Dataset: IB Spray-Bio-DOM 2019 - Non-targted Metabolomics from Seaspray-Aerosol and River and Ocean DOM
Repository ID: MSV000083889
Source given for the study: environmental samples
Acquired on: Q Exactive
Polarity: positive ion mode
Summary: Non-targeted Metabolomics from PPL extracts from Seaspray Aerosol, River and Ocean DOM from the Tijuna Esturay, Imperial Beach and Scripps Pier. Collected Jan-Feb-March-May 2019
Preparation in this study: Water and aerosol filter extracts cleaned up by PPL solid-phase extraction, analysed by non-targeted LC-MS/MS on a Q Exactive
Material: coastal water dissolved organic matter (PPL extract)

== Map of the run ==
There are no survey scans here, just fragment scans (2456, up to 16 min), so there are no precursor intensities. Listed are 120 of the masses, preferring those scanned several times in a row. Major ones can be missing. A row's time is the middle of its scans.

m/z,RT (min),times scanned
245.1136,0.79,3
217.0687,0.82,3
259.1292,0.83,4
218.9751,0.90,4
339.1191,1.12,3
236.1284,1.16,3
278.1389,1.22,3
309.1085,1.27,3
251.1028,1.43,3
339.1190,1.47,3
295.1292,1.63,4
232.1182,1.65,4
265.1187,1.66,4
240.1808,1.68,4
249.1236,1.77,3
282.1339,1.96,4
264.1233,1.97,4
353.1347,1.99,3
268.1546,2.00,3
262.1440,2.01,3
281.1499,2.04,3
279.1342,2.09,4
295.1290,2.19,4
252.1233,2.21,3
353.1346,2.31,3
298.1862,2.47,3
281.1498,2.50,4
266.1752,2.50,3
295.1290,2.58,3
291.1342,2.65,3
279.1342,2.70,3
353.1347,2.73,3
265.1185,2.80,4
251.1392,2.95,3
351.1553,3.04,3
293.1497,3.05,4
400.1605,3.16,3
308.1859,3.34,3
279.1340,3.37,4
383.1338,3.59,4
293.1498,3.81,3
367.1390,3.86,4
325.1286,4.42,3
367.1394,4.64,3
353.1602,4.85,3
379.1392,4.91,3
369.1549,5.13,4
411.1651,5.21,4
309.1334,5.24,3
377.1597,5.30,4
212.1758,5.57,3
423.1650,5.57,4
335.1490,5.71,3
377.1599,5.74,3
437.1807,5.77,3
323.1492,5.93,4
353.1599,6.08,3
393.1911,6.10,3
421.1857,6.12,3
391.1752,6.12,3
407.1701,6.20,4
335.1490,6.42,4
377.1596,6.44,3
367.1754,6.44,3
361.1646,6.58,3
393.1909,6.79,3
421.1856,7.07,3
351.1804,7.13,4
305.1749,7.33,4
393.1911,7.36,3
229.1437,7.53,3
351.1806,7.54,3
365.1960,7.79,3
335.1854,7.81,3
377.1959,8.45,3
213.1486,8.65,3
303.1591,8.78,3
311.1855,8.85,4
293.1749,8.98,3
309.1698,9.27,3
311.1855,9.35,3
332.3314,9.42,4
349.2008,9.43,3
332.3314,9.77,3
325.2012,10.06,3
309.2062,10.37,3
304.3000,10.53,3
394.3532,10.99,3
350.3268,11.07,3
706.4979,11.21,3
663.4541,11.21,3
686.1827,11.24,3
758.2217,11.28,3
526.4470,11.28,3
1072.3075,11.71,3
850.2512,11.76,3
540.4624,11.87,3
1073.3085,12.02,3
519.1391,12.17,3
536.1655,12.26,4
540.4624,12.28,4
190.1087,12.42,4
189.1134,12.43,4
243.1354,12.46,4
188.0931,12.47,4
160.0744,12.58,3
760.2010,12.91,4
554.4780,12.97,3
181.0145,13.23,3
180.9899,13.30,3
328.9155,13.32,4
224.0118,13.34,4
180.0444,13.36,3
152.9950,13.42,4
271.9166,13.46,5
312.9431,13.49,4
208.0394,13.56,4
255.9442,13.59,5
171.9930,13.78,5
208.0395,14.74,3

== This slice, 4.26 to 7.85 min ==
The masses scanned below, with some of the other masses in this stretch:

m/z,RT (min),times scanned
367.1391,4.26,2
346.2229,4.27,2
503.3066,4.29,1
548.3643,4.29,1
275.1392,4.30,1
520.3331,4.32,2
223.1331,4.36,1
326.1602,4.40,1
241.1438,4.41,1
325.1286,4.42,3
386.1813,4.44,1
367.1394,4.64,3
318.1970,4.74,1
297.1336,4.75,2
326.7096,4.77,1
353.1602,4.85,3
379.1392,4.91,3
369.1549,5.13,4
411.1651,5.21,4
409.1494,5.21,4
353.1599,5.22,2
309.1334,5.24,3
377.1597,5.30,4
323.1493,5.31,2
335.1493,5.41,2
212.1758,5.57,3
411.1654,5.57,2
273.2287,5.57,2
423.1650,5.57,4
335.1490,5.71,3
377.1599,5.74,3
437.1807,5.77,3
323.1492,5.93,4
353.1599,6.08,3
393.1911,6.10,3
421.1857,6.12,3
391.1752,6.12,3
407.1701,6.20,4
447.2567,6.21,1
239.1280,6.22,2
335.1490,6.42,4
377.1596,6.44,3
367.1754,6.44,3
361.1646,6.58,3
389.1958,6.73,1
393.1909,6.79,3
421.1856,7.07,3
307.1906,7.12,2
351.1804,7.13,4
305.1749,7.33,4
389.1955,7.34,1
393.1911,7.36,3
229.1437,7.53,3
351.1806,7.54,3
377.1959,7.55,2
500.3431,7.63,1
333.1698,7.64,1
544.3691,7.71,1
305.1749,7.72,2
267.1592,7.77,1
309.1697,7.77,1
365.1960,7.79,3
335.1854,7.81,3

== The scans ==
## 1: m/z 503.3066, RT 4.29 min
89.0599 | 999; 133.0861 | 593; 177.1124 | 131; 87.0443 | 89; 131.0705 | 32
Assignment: [M+H]+ of undecaethylene glycol (C22H46O12); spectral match. C(COCCOCCOCCOCCO)OCCOCCOCCOCCOCCOCCO. Class: Organooxygen compounds.
Peak formulas, by exact mass:
- 87.0443 C4H7O2+
- 89.0599 C4H9O2+
- 131.0705 C6H11O3+
- 133.0861 C6H13O3+
- 177.1124 C8H17O4+

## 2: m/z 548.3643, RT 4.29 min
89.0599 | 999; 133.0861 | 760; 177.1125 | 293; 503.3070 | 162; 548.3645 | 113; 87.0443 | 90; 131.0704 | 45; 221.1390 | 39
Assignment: C24H54NO12+; most likely C24H50O12 as [M+NH4]+. No structure assigned. Class: Organooxygen compounds.
Peak formulas, by exact mass:
- 87.0443 C4H7O2+
- 89.0599 C4H9O2+
- 131.0704 C6H11O3+
- 133.0861 C6H13O3+
- 177.1125 C8H17O4+
- 503.3070 C22H47O12+
- 548.3645 C24H54NO12+ (precursor)
Structure candidates for C24H50O12 [M+NH4]+, most likely first:
- CCOCCOCCOCCOCCOCCOCCOCCOCCOCCOCCOCCO (in silico) 0.13
- other 0.87

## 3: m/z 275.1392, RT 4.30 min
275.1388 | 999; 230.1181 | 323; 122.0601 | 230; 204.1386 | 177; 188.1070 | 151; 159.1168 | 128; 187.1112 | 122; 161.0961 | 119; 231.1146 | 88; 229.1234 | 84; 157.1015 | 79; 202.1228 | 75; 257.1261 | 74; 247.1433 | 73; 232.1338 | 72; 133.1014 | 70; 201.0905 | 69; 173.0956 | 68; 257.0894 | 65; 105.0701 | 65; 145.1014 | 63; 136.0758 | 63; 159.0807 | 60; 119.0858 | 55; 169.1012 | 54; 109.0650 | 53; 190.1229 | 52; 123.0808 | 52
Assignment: The ion is C15H19N2O3+.
Peak formulas, by exact mass:
- 105.0701 C8H9+
- 109.0650 C7H9O+
- 119.0858 C9H11+
- 122.0601 C7H8NO+
- 123.0808 C8H11O+
- 133.1014 C10H13+
- 136.0758 C8H10NO+
- 145.1014 C11H13+
- 157.1015 C12H13+
- 159.0807 C11H11O+
- 159.1168 C12H15+
- 161.0961 C11H13O+
- 169.1012 C13H13+
- 173.0956 C12H13O+
- 187.1112 C13H15O+
- 188.1070 C12H14NO+
- 190.1229 C12H16NO+
- 201.0905 C13H13O2+
- 202.1228 C13H16NO+
- 204.1386 C13H18NO+
- 230.1181 C14H16NO2+
- 232.1338 C14H18NO2+
- 275.1388 C15H19N2O3+ (precursor)

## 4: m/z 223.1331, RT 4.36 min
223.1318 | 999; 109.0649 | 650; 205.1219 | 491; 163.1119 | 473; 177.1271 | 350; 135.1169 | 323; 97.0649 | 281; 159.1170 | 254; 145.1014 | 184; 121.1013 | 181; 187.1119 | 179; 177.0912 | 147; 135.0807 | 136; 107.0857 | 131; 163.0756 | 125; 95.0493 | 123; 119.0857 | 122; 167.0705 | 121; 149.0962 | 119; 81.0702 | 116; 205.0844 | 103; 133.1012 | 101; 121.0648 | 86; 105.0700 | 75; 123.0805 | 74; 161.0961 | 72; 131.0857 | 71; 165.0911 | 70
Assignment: The ion is C13H19O3+.
Peak formulas, by exact mass:
- 81.0702 C6H9+
- 95.0493 C6H7O+
- 97.0649 C6H9O+
- 105.0700 C8H9+
- 107.0857 C8H11+
- 109.0649 C7H9O+
- 119.0857 C9H11+
- 121.0648 C8H9O+
- 121.1013 C9H13+
- 123.0805 C8H11O+
- 131.0857 C10H11+
- 133.1012 C10H13+
- 135.0807 C9H11O+
- 135.1169 C10H15+
- 145.1014 C11H13+
- 149.0962 C10H13O+
- 159.1170 C12H15+
- 161.0961 C11H13O+
- 163.0756 C10H11O2+
- 163.1119 C11H15O+
- 165.0911 C10H13O2+
- 167.0705 C9H11O3+
- 177.0912 C11H13O2+
- 177.1271 C12H17O+
- 187.1119 C13H15O+
- 205.1219 C13H17O2+
- 223.1318 C13H19O3+ (precursor)

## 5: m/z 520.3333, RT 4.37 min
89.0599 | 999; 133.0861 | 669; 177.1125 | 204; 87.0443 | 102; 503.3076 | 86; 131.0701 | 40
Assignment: Elutes with scan 1, and the two masses fit one molecule, C22H46O12, as [M+H]+ there and [M+NH4]+ here. Putatively undecaethylene glycol (C22H46O12, [M+NH4]+): OCCOCCOCCOCCOCCOCCOCCOCCOCCOCCOCCO. Compound class: Organic oxygen compounds > Organooxygen compounds.
Peak formulas, by exact mass:
- 87.0443 C4H7O2+
- 89.0599 C4H9O2+
- 131.0701 C6H11O3+
- 133.0861 C6H13O3+
- 177.1125 C8H17O4+
- 503.3076 C22H47O12+

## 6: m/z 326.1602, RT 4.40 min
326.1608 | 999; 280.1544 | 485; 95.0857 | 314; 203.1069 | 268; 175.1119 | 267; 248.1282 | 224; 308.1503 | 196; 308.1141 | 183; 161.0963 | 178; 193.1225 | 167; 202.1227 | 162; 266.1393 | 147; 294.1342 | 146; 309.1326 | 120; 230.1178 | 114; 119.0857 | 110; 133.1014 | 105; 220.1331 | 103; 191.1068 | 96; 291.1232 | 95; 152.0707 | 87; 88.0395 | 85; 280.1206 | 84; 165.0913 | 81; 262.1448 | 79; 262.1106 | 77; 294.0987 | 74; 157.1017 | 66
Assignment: Level 3: related to the [M+H]+ ion of 3-Pyrrolidineacetic acid, 2-carboxy-4-[(1Z,3E,5R)-5-carboxy-1-methyl-1,3-hexadien-1-yl]-, (2S,3S,4S)-, CC(=CC=CC(C)C(=O)O)C1CNC(C(=O)O)C1CC(=O)O, with +CH2 (+14.0157 Da). (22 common, 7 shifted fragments) Formula C16H23NO6, [M+H]+. The link is tentative.
Peak formulas, by exact mass:
- 88.0395 C3H6NO2+
- 95.0857 C7H11+
- 119.0857 C9H11+
- 133.1014 C10H13+
- 152.0707 C8H10NO2+
- 157.1017 C12H13+
- 161.0963 C11H13O+
- 165.0913 C10H13O2+
- 175.1119 C12H15O+
- 191.1068 C12H15O2+
- 193.1225 C12H17O2+
- 202.1227 C13H16NO+
- 203.1069 C13H15O2+
- 220.1331 C13H18NO2+
- 230.1178 C14H16NO2+
- 248.1282 C14H18NO3+
- 262.1448 C15H20NO3+
- 266.1393 C14H20NO4+
- 280.1544 C15H22NO4+
- 294.1342 C15H20NO5+
- 308.1503 C16H22NO5+
- 326.1608 C16H24NO6+ (precursor)

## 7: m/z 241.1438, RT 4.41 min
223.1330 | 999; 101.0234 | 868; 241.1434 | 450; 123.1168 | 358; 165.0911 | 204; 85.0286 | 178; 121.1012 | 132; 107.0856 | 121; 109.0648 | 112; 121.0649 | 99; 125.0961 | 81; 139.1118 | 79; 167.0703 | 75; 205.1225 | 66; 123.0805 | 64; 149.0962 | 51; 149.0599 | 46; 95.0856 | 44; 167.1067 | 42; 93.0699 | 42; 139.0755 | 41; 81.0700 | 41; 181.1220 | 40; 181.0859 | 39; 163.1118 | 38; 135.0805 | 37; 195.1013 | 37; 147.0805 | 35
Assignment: C13H21O4+; most likely C13H20O4 as [M+H]+. No structure assigned.
Peak formulas, by exact mass:
- 81.0700 C6H9+
- 85.0286 C4H5O2+
- 93.0699 C7H9+
- 95.0856 C7H11+
- 101.0234 C4H5O3+
- 107.0856 C8H11+
- 109.0648 C7H9O+
- 121.0649 C8H9O+
- 121.1012 C9H13+
- 123.0805 C8H11O+
- 123.1168 C9H15+
- 125.0961 C8H13O+
- 139.0755 C8H11O2+
- 139.1118 C9H15O+
- 149.0962 C10H13O+
- 165.0911 C10H13O2+
- 167.0703 C9H11O3+
- 167.1067 C10H15O2+
- 205.1225 C13H17O2+
- 223.1330 C13H19O3+
- 241.1434 C13H21O4+ (precursor)

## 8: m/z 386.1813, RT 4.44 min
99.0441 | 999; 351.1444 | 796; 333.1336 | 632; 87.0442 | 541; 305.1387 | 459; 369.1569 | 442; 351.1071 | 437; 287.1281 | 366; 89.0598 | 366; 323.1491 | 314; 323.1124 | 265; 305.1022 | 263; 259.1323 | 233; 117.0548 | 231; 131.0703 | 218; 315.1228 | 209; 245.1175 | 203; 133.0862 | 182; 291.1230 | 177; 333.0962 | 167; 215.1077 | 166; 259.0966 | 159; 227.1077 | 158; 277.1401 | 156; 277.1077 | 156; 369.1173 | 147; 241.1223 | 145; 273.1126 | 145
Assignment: C18H28NO8+; most likely C18H24O8 as [M+NH4]+. No structure assigned.
Peak formulas, by exact mass:
- 87.0442 C4H7O2+
- 89.0598 C4H9O2+
- 99.0441 C5H7O2+
- 117.0548 C5H9O3+
- 131.0703 C6H11O3+
- 133.0862 C6H13O3+
- 227.1077 C15H15O2+
- 241.1223 C16H17O2+
- 245.1175 C15H17O3+
- 259.0966 C15H15O4+
- 259.1323 C16H19O3+
- 273.1126 C16H17O4+
- 277.1077 C15H17O5+
- 287.1281 C17H19O4+
- 291.1230 C16H19O5+
- 305.1022 C16H17O6+
- 305.1387 C17H21O5+
- 315.1228 C18H19O5+
- 323.1124 C16H19O7+
- 323.1491 C17H23O6+
- 333.1336 C18H21O6+
- 351.1444 C18H23O7+

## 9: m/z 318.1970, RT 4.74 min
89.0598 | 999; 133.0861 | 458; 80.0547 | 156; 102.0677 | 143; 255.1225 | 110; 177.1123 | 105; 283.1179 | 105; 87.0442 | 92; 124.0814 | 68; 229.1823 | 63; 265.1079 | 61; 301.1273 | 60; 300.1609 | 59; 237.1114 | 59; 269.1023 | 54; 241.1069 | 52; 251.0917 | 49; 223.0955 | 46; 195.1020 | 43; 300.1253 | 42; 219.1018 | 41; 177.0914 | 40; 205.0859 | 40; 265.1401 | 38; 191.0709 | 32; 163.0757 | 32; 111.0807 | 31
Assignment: Fragments with one fitting formula: 89.0598 C4H9O2+, 87.0442 C4H7O2+. Commonly read as 89.0598 (polyethylene glycol unit), though other structures fit. Formula: undetermined. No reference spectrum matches.

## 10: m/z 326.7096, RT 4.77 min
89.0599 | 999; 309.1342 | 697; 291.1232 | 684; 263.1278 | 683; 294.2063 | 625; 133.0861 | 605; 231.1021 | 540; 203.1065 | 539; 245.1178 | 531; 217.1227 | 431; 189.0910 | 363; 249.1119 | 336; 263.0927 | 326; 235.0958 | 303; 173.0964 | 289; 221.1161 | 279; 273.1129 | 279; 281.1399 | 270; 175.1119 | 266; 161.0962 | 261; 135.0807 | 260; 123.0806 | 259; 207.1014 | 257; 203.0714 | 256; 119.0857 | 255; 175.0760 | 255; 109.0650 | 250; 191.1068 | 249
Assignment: Fragments with one fitting formula: 123.0806 C8H11O+, 119.0857 C9H11+, 109.0650 C7H9O+, 89.0599 C4H9O2+. Commonly read as 89.0599 (polyethylene glycol unit), though other structures fit. Formula: undetermined. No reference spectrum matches.

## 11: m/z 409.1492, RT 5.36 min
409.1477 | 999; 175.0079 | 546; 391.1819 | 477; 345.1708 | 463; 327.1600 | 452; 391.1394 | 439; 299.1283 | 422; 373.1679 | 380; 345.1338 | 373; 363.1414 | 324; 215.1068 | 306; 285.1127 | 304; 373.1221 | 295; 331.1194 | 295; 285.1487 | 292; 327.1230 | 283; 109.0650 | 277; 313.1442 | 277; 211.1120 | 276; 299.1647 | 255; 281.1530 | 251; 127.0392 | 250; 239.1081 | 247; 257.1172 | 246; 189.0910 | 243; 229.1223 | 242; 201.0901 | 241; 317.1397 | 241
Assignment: C20H25O9+; most likely C20H24O9 as [M+H]+. No structure assigned.
Peak formulas, by exact mass:
- 109.0650 C7H9O+
- 127.0392 C6H7O3+
- 189.0910 C12H13O2+
- 211.1120 C15H15O+
- 215.1068 C14H15O2+
- 229.1223 C15H17O2+
- 257.1172 C16H17O3+
- 285.1127 C17H17O4+
- 285.1487 C18H21O3+
- 299.1283 C18H19O4+
- 313.1442 C19H21O4+
- 327.1230 C19H19O5+
- 345.1338 C19H21O6+
- 391.1394 C20H23O8+
- 409.1477 C20H25O9+ (precursor)

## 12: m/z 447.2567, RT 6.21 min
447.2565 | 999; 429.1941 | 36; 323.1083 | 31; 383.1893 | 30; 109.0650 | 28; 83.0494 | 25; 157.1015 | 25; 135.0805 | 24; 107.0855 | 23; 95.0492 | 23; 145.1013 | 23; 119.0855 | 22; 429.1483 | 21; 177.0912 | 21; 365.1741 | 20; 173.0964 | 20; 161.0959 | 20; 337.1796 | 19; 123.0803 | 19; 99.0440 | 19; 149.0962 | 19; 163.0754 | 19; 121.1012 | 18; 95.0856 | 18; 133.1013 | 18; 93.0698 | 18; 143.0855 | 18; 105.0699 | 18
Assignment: C20H40NaO9+; most likely C20H40O9 as [M+Na]+. No structure assigned. This ion alone may not settle the call.
Peak formulas, by exact mass:
- 83.0494 C5H7O+
- 93.0698 C7H9+
- 95.0492 C6H7O+
- 95.0856 C7H11+
- 99.0440 C5H7O2+
- 105.0699 C8H9+
- 107.0855 C8H11+
- 109.0650 C7H9O+
- 119.0855 C9H11+
- 121.1012 C9H13+
- 123.0803 C8H11O+
- 133.1013 C10H13+
- 135.0805 C9H11O+
- 143.0855 C11H11+
- 145.1013 C11H13+
- 149.0962 C10H13O+
- 157.1015 C12H13+
- 161.0959 C11H13O+
- 163.0754 C10H11O2+
- 173.0964 C12H13O+
- 177.0912 C11H13O2+
- 447.2565 C20H40NaO9+ (precursor)

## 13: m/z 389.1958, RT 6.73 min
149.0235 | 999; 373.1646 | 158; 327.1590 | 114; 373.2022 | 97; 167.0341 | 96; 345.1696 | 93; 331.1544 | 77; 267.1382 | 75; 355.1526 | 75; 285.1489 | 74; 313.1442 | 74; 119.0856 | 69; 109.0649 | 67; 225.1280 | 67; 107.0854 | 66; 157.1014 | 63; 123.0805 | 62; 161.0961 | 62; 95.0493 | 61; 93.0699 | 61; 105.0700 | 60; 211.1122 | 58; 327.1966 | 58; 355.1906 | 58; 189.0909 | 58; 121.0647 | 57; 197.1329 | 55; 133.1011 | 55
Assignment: C22H29O6+; most likely C22H28O6 as [M+H]+. No structure assigned.
Peak formulas, by exact mass:
- 93.0699 C7H9+
- 95.0493 C6H7O+
- 105.0700 C8H9+
- 107.0854 C8H11+
- 109.0649 C7H9O+
- 119.0856 C9H11+
- 121.0647 C8H9O+
- 123.0805 C8H11O+
- 133.1011 C10H13+
- 149.0235 C8H5O3+
- 157.1014 C12H13+
- 161.0961 C11H13O+
- 167.0341 C8H7O4+
- 189.0909 C12H13O2+
- 197.1329 C15H17+
- 211.1122 C15H15O+
- 225.1280 C16H17O+
- 267.1382 C18H19O2+
- 285.1489 C18H21O3+
- 313.1442 C19H21O4+
- 327.1590 C20H23O4+
- 327.1966 C21H27O3+
- 331.1544 C19H23O5+
- 345.1696 C20H25O5+
- 373.1646 C21H25O6+

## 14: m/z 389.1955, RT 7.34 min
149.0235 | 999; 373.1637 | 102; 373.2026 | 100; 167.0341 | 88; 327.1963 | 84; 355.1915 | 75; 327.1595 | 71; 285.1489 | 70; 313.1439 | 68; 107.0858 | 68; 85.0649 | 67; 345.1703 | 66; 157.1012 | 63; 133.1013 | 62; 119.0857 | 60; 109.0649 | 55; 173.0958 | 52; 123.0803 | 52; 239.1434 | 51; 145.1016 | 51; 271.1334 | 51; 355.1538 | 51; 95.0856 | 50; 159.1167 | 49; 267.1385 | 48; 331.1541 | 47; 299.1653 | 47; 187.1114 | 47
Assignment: C22H29O6+; most likely C22H28O6 as [M+H]+. No structure assigned.
Peak formulas, by exact mass:
- 85.0649 C5H9O+
- 95.0856 C7H11+
- 107.0858 C8H11+
- 109.0649 C7H9O+
- 119.0857 C9H11+
- 123.0803 C8H11O+
- 133.1013 C10H13+
- 145.1016 C11H13+
- 149.0235 C8H5O3+
- 157.1012 C12H13+
- 159.1167 C12H15+
- 167.0341 C8H7O4+
- 173.0958 C12H13O+
- 187.1114 C13H15O+
- 239.1434 C17H19O+
- 267.1385 C18H19O2+
- 271.1334 C17H19O3+
- 285.1489 C18H21O3+
- 299.1653 C19H23O3+
- 313.1439 C19H21O4+
- 327.1595 C20H23O4+
- 327.1963 C21H27O3+
- 331.1541 C19H23O5+
- 345.1703 C20H25O5+
- 355.1538 C21H23O5+

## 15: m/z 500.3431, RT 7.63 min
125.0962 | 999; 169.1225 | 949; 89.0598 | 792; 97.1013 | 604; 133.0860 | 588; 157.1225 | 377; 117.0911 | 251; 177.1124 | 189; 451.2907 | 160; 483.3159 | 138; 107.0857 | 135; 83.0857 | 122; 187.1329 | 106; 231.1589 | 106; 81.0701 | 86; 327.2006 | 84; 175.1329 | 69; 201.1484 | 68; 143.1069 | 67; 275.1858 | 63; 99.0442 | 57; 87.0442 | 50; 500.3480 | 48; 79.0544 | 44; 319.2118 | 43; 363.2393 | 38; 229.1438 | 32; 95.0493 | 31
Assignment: C23H50NO10+; most likely C23H46O10 as [M+NH4]+. No structure assigned.
Peak formulas, by exact mass:
- 79.0544 C6H7+
- 81.0701 C6H9+
- 83.0857 C6H11+
- 87.0442 C4H7O2+
- 89.0598 C4H9O2+
- 97.1013 C7H13+
- 99.0442 C5H7O2+
- 107.0857 C8H11+
- 117.0911 C6H13O2+
- 125.0962 C8H13O+
- 133.0860 C6H13O3+
- 143.1069 C8H15O2+
- 157.1225 C9H17O2+
- 169.1225 C10H17O2+
- 175.1329 C9H19O3+
- 177.1124 C8H17O4+
- 187.1329 C10H19O3+
- 201.1484 C11H21O3+
- 231.1589 C12H23O4+
- 275.1858 C14H27O5+
- 451.2907 C22H43O9+
- 483.3159 C23H47O10+
- 500.3480 C23H50NO10+ (precursor)
Structure candidates for C23H46O10 [M+NH4]+, most likely first:
- COC(=O)CCCCCCCOCCOCCOCCOCCOCCOCCOCCO (in silico) 0.15
- other 0.85

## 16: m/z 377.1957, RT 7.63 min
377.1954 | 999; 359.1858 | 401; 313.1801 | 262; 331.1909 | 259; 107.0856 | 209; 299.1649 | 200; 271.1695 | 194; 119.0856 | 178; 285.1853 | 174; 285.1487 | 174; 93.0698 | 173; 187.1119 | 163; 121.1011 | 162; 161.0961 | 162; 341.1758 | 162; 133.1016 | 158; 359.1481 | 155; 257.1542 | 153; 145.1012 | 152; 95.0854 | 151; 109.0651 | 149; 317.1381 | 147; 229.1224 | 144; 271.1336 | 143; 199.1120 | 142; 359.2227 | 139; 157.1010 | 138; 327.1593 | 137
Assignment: C21H29O6+; most likely C21H28O6 as [M+H]+. No structure assigned.
Peak formulas, by exact mass:
- 93.0698 C7H9+
- 95.0854 C7H11+
- 107.0856 C8H11+
- 109.0651 C7H9O+
- 119.0856 C9H11+
- 121.1011 C9H13+
- 133.1016 C10H13+
- 145.1012 C11H13+
- 157.1010 C12H13+
- 161.0961 C11H13O+
- 187.1119 C13H15O+
- 199.1120 C14H15O+
- 229.1224 C15H17O2+
- 257.1542 C17H21O2+
- 271.1336 C17H19O3+
- 271.1695 C18H23O2+
- 285.1487 C18H21O3+
- 285.1853 C19H25O2+
- 299.1649 C19H23O3+
- 313.1801 C20H25O3+
- 317.1381 C18H21O5+
- 327.1593 C20H23O4+
- 331.1909 C20H27O4+
- 341.1758 C21H25O4+
- 359.1858 C21H27O5+
- 377.1954 C21H29O6+ (precursor)

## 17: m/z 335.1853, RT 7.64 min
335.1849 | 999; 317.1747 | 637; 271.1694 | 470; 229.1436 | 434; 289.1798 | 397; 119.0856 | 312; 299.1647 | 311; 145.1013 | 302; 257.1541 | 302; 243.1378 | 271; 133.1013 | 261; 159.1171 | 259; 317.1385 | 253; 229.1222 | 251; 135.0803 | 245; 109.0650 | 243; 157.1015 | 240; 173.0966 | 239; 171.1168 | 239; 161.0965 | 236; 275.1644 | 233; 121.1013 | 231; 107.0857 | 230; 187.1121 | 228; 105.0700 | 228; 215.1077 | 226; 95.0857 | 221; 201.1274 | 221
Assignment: The ion is C19H27O5+.
Peak formulas, by exact mass:
- 95.0857 C7H11+
- 105.0700 C8H9+
- 107.0857 C8H11+
- 109.0650 C7H9O+
- 119.0856 C9H11+
- 121.1013 C9H13+
- 133.1013 C10H13+
- 135.0803 C9H11O+
- 145.1013 C11H13+
- 157.1015 C12H13+
- 159.1171 C12H15+
- 161.0965 C11H13O+
- 171.1168 C13H15+
- 173.0966 C12H13O+
- 187.1121 C13H15O+
- 201.1274 C14H17O+
- 215.1077 C14H15O2+
- 229.1222 C15H17O2+
- 229.1436 C12H21O4+
- 243.1378 C16H19O2+
- 257.1541 C17H21O2+
- 271.1694 C18H23O2+
- 275.1644 C17H23O3+
- 289.1798 C18H25O3+
- 299.1647 C19H23O3+
- 317.1747 C19H25O4+
- 335.1849 C19H27O5+ (precursor)

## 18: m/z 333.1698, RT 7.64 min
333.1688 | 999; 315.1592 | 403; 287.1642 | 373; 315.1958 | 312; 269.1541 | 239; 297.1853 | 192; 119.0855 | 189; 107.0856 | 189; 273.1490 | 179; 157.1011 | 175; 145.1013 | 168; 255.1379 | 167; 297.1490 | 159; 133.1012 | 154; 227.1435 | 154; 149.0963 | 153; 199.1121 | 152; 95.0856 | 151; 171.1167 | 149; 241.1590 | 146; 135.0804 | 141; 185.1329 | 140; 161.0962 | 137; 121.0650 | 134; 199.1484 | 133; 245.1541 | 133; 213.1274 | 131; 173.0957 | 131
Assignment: The ion is C19H25O5+.
Peak formulas, by exact mass:
- 95.0856 C7H11+
- 107.0856 C8H11+
- 119.0855 C9H11+
- 121.0650 C8H9O+
- 133.1012 C10H13+
- 135.0804 C9H11O+
- 145.1013 C11H13+
- 149.0963 C10H13O+
- 157.1011 C12H13+
- 161.0962 C11H13O+
- 171.1167 C13H15+
- 173.0957 C12H13O+
- 185.1329 C14H17+
- 199.1121 C14H15O+
- 199.1484 C15H19+
- 213.1274 C15H17O+
- 227.1435 C16H19O+
- 241.1590 C17H21O+
- 245.1541 C16H21O2+
- 255.1379 C17H19O2+
- 269.1541 C18H21O2+
- 273.1490 C17H21O3+
- 287.1642 C18H23O3+
- 297.1490 C19H21O3+
- 315.1592 C19H23O4+
- 333.1688 C19H25O5+ (precursor)

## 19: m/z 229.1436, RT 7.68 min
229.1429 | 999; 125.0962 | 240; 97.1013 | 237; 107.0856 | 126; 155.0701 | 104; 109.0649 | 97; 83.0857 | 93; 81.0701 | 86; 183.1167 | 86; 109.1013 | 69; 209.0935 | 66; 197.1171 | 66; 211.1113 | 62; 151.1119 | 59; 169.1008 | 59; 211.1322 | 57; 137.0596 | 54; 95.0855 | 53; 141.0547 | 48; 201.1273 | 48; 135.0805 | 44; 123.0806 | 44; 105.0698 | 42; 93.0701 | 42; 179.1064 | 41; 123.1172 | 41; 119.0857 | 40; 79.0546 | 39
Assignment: The ion is C12H21O4+.
Peak formulas, by exact mass:
- 79.0546 C6H7+
- 81.0701 C6H9+
- 83.0857 C6H11+
- 93.0701 C7H9+
- 95.0855 C7H11+
- 97.1013 C7H13+
- 105.0698 C8H9+
- 107.0856 C8H11+
- 109.0649 C7H9O+
- 109.1013 C8H13+
- 119.0857 C9H11+
- 123.0806 C8H11O+
- 123.1172 C9H15+
- 125.0962 C8H13O+
- 135.0805 C9H11O+
- 141.0547 C7H9O3+
- 151.1119 C10H15O+
- 155.0701 C8H11O3+
- 179.1064 C11H15O2+
- 197.1171 C11H17O3+
- 211.1322 C12H19O3+
- 229.1429 C12H21O4+ (precursor)

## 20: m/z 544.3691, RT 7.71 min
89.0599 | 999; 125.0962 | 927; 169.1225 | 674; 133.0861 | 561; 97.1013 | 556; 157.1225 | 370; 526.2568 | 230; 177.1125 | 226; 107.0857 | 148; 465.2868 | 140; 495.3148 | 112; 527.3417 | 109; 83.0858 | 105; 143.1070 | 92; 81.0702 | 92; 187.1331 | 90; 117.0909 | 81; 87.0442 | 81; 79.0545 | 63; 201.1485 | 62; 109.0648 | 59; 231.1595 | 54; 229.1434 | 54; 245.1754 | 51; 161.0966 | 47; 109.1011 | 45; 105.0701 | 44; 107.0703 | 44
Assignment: C25H54NO11+; most likely C25H50O11 as [M+NH4]+. No structure assigned.
Peak formulas, by exact mass:
- 79.0545 C6H7+
- 81.0702 C6H9+
- 83.0858 C6H11+
- 87.0442 C4H7O2+
- 89.0599 C4H9O2+
- 97.1013 C7H13+
- 105.0701 C8H9+
- 107.0703 C4H11O3+
- 107.0857 C8H11+
- 109.0648 C7H9O+
- 109.1011 C8H13+
- 117.0909 C6H13O2+
- 125.0962 C8H13O+
- 133.0861 C6H13O3+
- 143.1070 C8H15O2+
- 157.1225 C9H17O2+
- 161.0966 C11H13O+
- 169.1225 C10H17O2+
- 177.1125 C8H17O4+
- 187.1331 C10H19O3+
- 201.1485 C11H21O3+
- 229.1434 C12H21O4+
- 231.1595 C12H23O4+
- 245.1754 C13H25O4+
- 527.3417 C25H51O11+
Structure candidates for C25H50O11 [M+NH4]+, most likely first:
- COC(=O)CCCCCCCOCCOCCOCCOCCOCCOCCOCCOCCO (in silico) 0.13
- other 0.87

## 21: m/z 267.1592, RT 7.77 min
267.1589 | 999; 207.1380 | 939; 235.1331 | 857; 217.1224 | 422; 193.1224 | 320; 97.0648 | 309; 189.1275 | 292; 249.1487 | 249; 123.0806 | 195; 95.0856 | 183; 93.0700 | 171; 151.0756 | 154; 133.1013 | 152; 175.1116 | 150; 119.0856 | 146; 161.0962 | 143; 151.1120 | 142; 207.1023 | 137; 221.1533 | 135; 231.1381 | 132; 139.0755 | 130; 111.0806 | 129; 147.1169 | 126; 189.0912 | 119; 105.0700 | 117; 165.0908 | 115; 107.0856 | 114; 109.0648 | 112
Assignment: The ion is C15H23O4+.
Peak formulas, by exact mass:
- 93.0700 C7H9+
- 95.0856 C7H11+
- 97.0648 C6H9O+
- 105.0700 C8H9+
- 107.0856 C8H11+
- 109.0648 C7H9O+
- 111.0806 C7H11O+
- 119.0856 C9H11+
- 123.0806 C8H11O+
- 133.1013 C10H13+
- 139.0755 C8H11O2+
- 147.1169 C11H15+
- 151.0756 C9H11O2+
- 151.1120 C10H15O+
- 161.0962 C11H13O+
- 165.0908 C10H13O2+
- 175.1116 C12H15O+
- 189.0912 C12H13O2+
- 189.1275 C13H17O+
- 193.1224 C12H17O2+
- 207.1023 C12H15O3+
- 207.1380 C13H19O2+
- 217.1224 C14H17O2+
- 221.1533 C14H21O2+
- 231.1381 C15H19O2+
- 235.1331 C14H19O3+
- 249.1487 C15H21O3+
- 267.1589 C15H23O4+ (precursor)

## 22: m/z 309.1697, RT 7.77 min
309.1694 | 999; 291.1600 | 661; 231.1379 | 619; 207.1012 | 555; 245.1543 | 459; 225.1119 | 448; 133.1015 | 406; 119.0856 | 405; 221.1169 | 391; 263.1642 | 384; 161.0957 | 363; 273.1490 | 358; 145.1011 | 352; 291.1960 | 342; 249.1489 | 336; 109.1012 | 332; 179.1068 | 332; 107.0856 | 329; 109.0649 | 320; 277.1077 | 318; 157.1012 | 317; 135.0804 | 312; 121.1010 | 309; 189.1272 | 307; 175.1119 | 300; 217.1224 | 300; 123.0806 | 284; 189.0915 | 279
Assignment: The ion is C17H25O5+.
Peak formulas, by exact mass:
- 107.0856 C8H11+
- 109.0649 C7H9O+
- 109.1012 C8H13+
- 119.0856 C9H11+
- 121.1010 C9H13+
- 123.0806 C8H11O+
- 133.1015 C10H13+
- 135.0804 C9H11O+
- 145.1011 C11H13+
- 157.1012 C12H13+
- 161.0957 C11H13O+
- 175.1119 C12H15O+
- 179.1068 C11H15O2+
- 189.0915 C12H13O2+
- 189.1272 C13H17O+
- 207.1012 C12H15O3+
- 217.1224 C14H17O2+
- 221.1169 C13H17O3+
- 225.1119 C12H17O4+
- 231.1379 C15H19O2+
- 245.1543 C16H21O2+
- 249.1489 C15H21O3+
- 263.1642 C16H23O3+
- 273.1490 C17H21O3+
- 291.1600 C17H23O4+
- 309.1694 C17H25O5+ (precursor)

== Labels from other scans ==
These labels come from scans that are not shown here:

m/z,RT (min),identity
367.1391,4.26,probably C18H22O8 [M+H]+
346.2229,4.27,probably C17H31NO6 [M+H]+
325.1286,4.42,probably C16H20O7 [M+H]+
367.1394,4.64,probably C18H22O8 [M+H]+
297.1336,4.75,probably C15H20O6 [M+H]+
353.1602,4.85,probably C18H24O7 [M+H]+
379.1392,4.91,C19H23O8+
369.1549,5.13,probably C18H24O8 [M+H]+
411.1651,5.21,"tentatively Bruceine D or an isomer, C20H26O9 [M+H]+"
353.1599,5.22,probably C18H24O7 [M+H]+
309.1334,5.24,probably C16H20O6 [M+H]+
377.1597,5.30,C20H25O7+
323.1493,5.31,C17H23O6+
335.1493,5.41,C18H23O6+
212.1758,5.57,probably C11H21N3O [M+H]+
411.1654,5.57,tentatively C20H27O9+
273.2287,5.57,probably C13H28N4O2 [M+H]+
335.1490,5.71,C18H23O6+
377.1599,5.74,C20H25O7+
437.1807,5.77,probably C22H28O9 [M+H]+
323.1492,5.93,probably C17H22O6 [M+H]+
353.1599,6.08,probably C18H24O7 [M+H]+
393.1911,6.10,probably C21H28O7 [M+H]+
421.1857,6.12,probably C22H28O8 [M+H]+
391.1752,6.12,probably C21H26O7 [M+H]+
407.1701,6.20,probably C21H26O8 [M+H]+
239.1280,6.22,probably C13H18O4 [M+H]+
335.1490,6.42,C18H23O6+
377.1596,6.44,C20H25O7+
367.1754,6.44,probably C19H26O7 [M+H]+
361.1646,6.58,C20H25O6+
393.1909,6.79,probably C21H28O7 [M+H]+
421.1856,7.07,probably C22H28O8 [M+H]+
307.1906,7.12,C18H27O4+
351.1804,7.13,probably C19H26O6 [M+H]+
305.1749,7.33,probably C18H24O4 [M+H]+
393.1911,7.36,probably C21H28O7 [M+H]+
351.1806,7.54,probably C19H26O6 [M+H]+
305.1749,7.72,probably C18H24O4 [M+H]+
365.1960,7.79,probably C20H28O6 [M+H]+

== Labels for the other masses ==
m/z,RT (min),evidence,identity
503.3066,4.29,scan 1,"putatively undecaethylene glycol, C22H46O12 [M+H]+, usually a lab contaminant"
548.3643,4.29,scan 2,"probably C24H50O12 [M+NH4]+, in a PEG-type series, so probably a contaminant"
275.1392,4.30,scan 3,C15H19N2O3+
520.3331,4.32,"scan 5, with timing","probably [M+NH4]+ of the molecule that gives 503.3066 (putatively undecaethylene glycol), usually a lab contaminant"
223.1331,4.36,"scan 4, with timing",probably [M+H-H2O]+ of the molecule that gives 241.1438 (C13H20O4)
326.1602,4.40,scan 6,probably C16H23NO6 [M+H]+
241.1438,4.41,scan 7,probably C13H20O4 [M+H]+
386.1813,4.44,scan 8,probably C18H24O8 [M+NH4]+
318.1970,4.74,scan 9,unknown
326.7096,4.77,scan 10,unknown
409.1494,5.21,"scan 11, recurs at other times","probably C20H24O9 [M+H]+ (perhaps background, or a peak's tail)"
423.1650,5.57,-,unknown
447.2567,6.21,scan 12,probably C20H40O9 [M+Na]+
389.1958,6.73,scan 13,probably C22H28O6 [M+H]+
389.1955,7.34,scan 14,probably C22H28O6 [M+H]+
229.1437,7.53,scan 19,C12H21O4+
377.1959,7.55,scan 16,probably C21H28O6 [M+H]+
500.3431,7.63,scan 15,"probably C23H46O10 [M+NH4]+, in a PEG-type series, so probably a contaminant"
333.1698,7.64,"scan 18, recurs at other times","C19H25O5+ (perhaps background, or a peak's tail)"
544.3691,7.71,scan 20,"probably C25H50O11 [M+NH4]+, in a PEG-type series, so probably a contaminant"
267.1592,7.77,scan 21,C15H23O4+
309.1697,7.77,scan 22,C17H25O5+
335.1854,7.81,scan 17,C19H27O5+

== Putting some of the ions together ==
- At 4.29 min, 2 masses probably come from one molecule, putatively undecaethylene glycol (C22H46O12), usually a lab contaminant: 503.3066 [M+H]+ and 520.3331 [M+NH4]+.
- At 4.41 min, 2 masses probably come from one molecule, C13H20O4: 241.1438 [M+H]+ and 223.1331 [M+H-H2O]+.